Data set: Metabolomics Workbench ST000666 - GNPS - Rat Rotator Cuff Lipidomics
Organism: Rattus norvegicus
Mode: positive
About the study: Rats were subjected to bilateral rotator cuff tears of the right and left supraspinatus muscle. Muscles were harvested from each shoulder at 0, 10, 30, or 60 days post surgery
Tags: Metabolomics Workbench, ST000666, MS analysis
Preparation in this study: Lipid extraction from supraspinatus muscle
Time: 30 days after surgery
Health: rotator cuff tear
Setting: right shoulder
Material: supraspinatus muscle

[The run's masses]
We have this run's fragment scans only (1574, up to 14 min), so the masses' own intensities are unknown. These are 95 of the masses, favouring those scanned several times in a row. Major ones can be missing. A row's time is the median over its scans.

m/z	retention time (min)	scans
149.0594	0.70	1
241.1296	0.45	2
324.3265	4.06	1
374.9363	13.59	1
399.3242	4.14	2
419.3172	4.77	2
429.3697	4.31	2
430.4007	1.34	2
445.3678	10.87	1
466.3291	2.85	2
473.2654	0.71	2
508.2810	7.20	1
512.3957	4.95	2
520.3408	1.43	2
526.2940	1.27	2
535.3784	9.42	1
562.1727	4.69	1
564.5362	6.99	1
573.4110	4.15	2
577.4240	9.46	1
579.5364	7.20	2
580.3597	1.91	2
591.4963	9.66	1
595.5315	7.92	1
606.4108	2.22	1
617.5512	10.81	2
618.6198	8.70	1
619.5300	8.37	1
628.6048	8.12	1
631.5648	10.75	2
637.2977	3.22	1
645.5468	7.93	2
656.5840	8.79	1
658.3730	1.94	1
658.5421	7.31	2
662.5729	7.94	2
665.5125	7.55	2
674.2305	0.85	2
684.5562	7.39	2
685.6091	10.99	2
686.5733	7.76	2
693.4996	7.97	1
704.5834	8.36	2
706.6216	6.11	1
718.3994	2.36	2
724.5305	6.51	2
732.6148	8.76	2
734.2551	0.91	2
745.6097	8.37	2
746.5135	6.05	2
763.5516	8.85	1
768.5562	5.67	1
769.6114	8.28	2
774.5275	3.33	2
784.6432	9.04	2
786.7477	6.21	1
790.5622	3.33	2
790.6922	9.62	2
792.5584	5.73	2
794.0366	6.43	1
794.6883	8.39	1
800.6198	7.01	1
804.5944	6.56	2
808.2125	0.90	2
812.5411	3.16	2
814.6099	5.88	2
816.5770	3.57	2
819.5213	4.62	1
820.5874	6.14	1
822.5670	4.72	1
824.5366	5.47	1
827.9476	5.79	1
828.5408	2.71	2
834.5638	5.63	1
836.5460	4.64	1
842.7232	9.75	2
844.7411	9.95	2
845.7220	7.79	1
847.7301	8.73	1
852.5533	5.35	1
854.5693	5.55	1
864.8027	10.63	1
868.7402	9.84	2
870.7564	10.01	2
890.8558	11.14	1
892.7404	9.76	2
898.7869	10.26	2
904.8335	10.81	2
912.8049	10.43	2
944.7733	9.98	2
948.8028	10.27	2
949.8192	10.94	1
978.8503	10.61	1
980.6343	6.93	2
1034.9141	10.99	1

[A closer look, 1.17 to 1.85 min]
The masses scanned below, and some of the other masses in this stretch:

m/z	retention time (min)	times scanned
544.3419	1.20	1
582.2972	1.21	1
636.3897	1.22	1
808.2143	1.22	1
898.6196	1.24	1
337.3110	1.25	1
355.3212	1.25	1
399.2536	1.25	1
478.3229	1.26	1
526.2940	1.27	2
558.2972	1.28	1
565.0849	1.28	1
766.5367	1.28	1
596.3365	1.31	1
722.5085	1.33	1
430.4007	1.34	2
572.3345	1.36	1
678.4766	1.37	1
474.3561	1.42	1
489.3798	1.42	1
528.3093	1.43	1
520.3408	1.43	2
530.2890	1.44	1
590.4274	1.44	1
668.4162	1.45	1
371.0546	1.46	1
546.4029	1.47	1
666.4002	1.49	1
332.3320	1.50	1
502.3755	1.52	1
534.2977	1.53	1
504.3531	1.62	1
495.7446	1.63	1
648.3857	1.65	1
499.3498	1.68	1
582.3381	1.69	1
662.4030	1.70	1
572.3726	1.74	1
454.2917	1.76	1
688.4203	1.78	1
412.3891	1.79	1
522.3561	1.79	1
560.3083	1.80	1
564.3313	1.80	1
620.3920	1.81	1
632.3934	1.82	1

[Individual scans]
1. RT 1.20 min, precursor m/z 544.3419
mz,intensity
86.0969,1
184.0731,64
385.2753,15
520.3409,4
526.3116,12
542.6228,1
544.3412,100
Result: A weak lead: LPC 20:4, C28H50NO7P, [M+H]+.
Annotated peaks:
  385.2753 = C25H37O3+
  544.3412 = C28H51NO7P+ (precursor)

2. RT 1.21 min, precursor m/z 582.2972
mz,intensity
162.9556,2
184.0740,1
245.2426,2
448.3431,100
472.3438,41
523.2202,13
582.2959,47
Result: Appears at about the same time as scan 1, and the two masses fit one molecule, C28H50NO7P, as [M+H]+ there and [M+K]+ here. A weak lead: LPC 20:4, C28H50NO7P, [M+K]+. Another ion of the same compound would help confirm this.
Annotated peaks:
  448.3431 = C27H46NO4+
  523.2202 = C25H41KO7P+ loss of C3H9N
  582.2959 = C28H50KNO7P+ (precursor)

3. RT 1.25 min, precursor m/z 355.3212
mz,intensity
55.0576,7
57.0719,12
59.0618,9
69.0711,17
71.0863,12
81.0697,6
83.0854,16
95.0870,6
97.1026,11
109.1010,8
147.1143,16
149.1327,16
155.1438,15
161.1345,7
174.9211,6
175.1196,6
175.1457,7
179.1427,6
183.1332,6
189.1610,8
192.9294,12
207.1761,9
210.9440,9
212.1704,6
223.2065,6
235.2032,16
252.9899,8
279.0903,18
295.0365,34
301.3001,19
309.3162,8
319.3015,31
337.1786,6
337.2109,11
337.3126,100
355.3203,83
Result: Composition C22H43O3+; not identified further.
Annotated peaks:
  71.0863 = C5H11+
  81.0697 = C6H9+
  83.0854 = C6H11+
  109.1010 = C8H13+
  149.1327 = C11H17+
  155.1438 = C10H19O+
  179.1427 = C12H19O+
  223.2065 = C15H27O+
  309.3162 = C21H41O+ loss of CH2O2
  319.3015 = C22H39O+ loss of 2 H2O
  337.3126 = C22H41O2+ loss of H2O
  355.3203 = C22H43O3+ (precursor)

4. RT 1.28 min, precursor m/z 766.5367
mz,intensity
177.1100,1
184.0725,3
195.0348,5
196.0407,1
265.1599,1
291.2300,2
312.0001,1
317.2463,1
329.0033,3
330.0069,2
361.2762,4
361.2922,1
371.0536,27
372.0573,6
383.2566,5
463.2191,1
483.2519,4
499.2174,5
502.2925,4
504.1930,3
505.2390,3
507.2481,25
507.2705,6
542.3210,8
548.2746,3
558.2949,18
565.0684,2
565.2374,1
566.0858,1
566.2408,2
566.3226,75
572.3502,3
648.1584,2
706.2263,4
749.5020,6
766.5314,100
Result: Best ion formula, uncertain: C39H76NO13+. This scan alone may not settle the call.

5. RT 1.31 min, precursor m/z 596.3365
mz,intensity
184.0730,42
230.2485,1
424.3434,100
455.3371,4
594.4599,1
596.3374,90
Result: Formula candidates: C31H51NO8P+ 0.30. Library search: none.

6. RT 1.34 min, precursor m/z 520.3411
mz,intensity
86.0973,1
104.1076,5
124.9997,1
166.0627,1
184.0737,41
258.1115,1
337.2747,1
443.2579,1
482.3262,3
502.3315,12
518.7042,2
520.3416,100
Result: Fragments are those of a lysophosphatidylcholine. Mass fits LPC 18:2, C26H50NO7P, as [M+H]+. The chain is known only by its carbons and double bonds.
Annotated peaks:
  104.1076 = C5H14NO+
  482.3262 = C23H49NO7P+ loss of C3H2
  502.3315 = C26H49NO6P+ loss of H2O
  520.3416 = C26H51NO7P+ (precursor)

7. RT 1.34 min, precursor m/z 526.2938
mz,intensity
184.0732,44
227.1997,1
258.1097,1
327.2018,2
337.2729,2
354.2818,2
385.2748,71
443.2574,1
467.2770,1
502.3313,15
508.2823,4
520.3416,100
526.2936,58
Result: Best ion formula, uncertain: C27H45NO7P+. Likely class: Glycerophospholipids.
Annotated peaks:
  385.2748 = C25H37O3+
  526.2936 = C27H45NO7P+ (precursor)

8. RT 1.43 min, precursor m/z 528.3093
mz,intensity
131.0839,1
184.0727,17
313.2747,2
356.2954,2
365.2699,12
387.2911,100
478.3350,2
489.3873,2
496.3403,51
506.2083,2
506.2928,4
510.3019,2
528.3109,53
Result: Composition C27H47NO7P+; not identified further. Likely class: Glycerophospholipids.
Annotated peaks:
  365.2699 = C22H37O4+
  387.2911 = C25H39O3+
  528.3109 = C27H47NO7P+ (precursor)

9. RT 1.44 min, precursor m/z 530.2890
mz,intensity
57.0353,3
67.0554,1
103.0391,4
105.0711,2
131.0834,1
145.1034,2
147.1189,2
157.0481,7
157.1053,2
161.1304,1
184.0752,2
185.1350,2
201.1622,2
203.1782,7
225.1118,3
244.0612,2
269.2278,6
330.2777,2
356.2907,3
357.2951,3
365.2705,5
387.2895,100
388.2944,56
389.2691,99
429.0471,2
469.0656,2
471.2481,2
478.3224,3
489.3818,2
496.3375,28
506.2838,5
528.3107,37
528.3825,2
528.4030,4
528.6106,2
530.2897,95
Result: Composition C26H45NO8P+; not identified further. Likely class: Glycerophospholipids. This scan alone may not settle the call.
Annotated peaks:
  103.0391 = C4H7O3+
  269.2278 = C20H29+
  365.2705 = C22H37O4+
  387.2895 = C25H39O3+
  389.2691 = C24H37O4+
  530.2897 = C26H45NO8P+ (precursor)

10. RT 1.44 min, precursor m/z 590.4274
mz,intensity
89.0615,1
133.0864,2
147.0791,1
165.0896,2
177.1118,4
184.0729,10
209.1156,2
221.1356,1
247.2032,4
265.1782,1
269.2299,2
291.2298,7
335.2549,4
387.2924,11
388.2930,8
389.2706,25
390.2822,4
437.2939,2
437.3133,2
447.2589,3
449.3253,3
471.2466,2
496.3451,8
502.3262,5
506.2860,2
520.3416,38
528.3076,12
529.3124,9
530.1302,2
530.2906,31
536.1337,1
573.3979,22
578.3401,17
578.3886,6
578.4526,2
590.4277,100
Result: Best ion formula, uncertain: C31H60NO9+. This scan alone may not settle the call.

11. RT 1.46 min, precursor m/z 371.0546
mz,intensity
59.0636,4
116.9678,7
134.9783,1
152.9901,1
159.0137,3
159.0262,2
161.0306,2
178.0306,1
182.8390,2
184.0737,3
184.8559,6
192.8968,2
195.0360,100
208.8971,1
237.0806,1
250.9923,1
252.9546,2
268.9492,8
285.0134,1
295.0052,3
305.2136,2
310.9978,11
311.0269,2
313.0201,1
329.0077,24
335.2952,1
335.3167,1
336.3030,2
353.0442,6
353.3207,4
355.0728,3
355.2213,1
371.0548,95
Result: Best ion formula, uncertain: C22H11O6+. May be an in-source fragment.

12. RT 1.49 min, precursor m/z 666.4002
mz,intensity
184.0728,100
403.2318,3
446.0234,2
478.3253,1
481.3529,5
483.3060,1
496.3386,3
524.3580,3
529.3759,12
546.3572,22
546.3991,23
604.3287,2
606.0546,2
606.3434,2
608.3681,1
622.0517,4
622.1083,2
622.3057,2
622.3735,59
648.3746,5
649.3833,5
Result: A weak lead: PC 24:2;O3, C32H60NO11P, [M+H]+.
Annotated peaks:
  481.3529 = C28H49O6+
  529.3759 = C29H53O8+
  546.3572 = C28H53NO7P+
  546.3991 = C29H56NO8+
  622.3735 = C30H57NO10P+ loss of C2H4O

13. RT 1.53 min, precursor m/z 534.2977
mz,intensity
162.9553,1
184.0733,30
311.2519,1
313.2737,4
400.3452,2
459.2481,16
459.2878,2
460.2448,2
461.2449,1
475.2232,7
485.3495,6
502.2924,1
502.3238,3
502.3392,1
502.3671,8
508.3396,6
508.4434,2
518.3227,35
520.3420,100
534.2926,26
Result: Best ion formula, uncertain: C24H50KNO7P+. Much of the strong signal is not assigned to this ion.

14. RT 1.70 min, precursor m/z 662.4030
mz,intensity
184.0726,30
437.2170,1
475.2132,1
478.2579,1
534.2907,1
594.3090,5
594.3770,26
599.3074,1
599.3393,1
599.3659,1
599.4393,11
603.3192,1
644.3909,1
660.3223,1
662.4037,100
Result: A weak lead: PS 27:2, C33H60NO10P, [M+H]+.
Annotated peaks:
  594.3770 = C29H57NO9P+ loss of C4H4O
  662.4037 = C33H61NO10P+ (precursor)

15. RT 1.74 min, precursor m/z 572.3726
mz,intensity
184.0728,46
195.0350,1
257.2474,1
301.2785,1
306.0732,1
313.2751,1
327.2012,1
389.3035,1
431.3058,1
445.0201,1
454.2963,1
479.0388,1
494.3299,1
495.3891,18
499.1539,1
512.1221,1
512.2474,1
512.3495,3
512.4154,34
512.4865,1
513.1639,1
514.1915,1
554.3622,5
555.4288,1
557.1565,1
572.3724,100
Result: Likely the lipid LPC 22:4 (C30H54NO7P, [M+H]+).

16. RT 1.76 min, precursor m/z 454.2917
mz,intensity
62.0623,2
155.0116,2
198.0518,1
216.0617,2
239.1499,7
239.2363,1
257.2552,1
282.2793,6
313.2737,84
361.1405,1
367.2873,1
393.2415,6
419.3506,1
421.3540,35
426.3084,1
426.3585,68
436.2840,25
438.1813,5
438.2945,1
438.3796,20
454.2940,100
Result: Lipid: LPE 16:0 (C21H44NO7P, [M+H]+).
Annotated peaks:
  282.2793 = C18H36NO+
  313.2737 = C19H37O3+
  393.2415 = C19H38O6P+ loss of C2H7NO
  436.2840 = C21H43NO6P+ loss of H2O
  454.2940 = C21H45NO7P+ (precursor)

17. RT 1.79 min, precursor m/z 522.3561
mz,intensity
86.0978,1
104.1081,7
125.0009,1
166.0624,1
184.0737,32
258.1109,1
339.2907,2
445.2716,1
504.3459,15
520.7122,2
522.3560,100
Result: LPC 18:1, C26H52NO7P, [M+H]+; lysophosphatidylcholine by its class-specific fragments.
Annotated peaks:
  104.1081 = C5H14NO+
  339.2907 = C21H39O3+
  504.3459 = C26H51NO6P+ loss of H2O
  522.3560 = C26H53NO7P+ (precursor)

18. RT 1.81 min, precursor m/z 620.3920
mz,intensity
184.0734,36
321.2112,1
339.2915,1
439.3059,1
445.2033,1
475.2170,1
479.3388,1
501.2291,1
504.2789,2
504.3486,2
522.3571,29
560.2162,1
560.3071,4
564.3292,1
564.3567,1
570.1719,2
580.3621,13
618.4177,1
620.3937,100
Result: Best ion formula, uncertain: C31H59NO9P+.
Annotated peaks:
  504.3486 = C26H51NO6P+
  522.3571 = C26H53NO7P+ loss of C5H6O2
  580.3621 = C28H55NO9P+ loss of C3H4
  620.3937 = C31H59NO9P+ (precursor)

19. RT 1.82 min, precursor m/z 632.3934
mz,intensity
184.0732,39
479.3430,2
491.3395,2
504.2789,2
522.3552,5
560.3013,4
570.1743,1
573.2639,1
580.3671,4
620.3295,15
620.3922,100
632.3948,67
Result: A weak lead: PS 26:1, C32H60NO10P, [M+H-H2O]+.
Annotated peaks:
  522.3552 = C26H53NO7P+
  560.3013 = C27H47NO9P+ loss of C5H12
  632.3948 = C32H59NO9P+ (precursor)

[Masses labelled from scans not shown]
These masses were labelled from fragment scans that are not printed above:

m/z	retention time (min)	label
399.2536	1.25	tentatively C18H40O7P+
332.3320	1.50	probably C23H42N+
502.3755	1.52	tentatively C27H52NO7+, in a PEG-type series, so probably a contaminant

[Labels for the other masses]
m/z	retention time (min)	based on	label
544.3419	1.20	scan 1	tentatively LPC 20:4, C28H50NO7P [M+H]+
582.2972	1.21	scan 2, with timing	probably [M+K]+ of the molecule that gives 544.3419 (tentatively LPC 20:4)
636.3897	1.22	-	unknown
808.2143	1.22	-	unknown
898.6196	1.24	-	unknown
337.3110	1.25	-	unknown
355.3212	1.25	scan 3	C22H43O3+
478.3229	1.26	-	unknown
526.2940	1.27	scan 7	tentatively C27H45NO7P+
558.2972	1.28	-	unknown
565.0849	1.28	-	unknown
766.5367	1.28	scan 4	tentatively C39H76NO13+
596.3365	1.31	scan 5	unknown
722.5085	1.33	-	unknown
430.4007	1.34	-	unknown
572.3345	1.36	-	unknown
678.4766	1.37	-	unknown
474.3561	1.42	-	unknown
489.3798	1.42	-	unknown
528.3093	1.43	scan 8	C27H47NO7P+
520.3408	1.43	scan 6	LPC 18:2, C26H50NO7P [M+H]+
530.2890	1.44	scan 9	probably C26H45NO8P+
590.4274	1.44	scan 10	tentatively C31H60NO9+, in a PEG-type series, so probably a contaminant
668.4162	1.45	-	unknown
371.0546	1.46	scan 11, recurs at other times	tentatively C22H11O6+ (perhaps background, or a peak's tail)
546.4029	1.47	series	probably a PEG-type polymer or detergent, in a series with steps of C2H4O
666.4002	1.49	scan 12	tentatively PC 24:2;O3, C32H60NO11P [M+H]+
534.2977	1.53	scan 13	tentatively C24H50KNO7P+ (the spectrum may be mixed)
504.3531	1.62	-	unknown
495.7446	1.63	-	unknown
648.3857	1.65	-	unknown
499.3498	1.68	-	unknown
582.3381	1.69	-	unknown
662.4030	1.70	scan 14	tentatively PS 27:2, C33H60NO10P [M+H]+
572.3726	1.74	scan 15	likely LPC 22:4, C30H54NO7P [M+H]+
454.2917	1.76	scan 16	LPE 16:0, C21H44NO7P [M+H]+
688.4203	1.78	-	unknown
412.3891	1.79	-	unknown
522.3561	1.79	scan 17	LPC 18:1, C26H52NO7P [M+H]+
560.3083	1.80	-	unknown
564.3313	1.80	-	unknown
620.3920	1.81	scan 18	tentatively C31H59NO9P+
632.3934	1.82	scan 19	tentatively PS 26:1, C32H60NO10P [M+H-H2O]+

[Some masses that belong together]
- At 1.20 min, 2 masses probably come from one molecule, tentatively LPC 20:4 (C28H50NO7P): 544.3419 [M+H]+ and 582.2972 [M+K]+.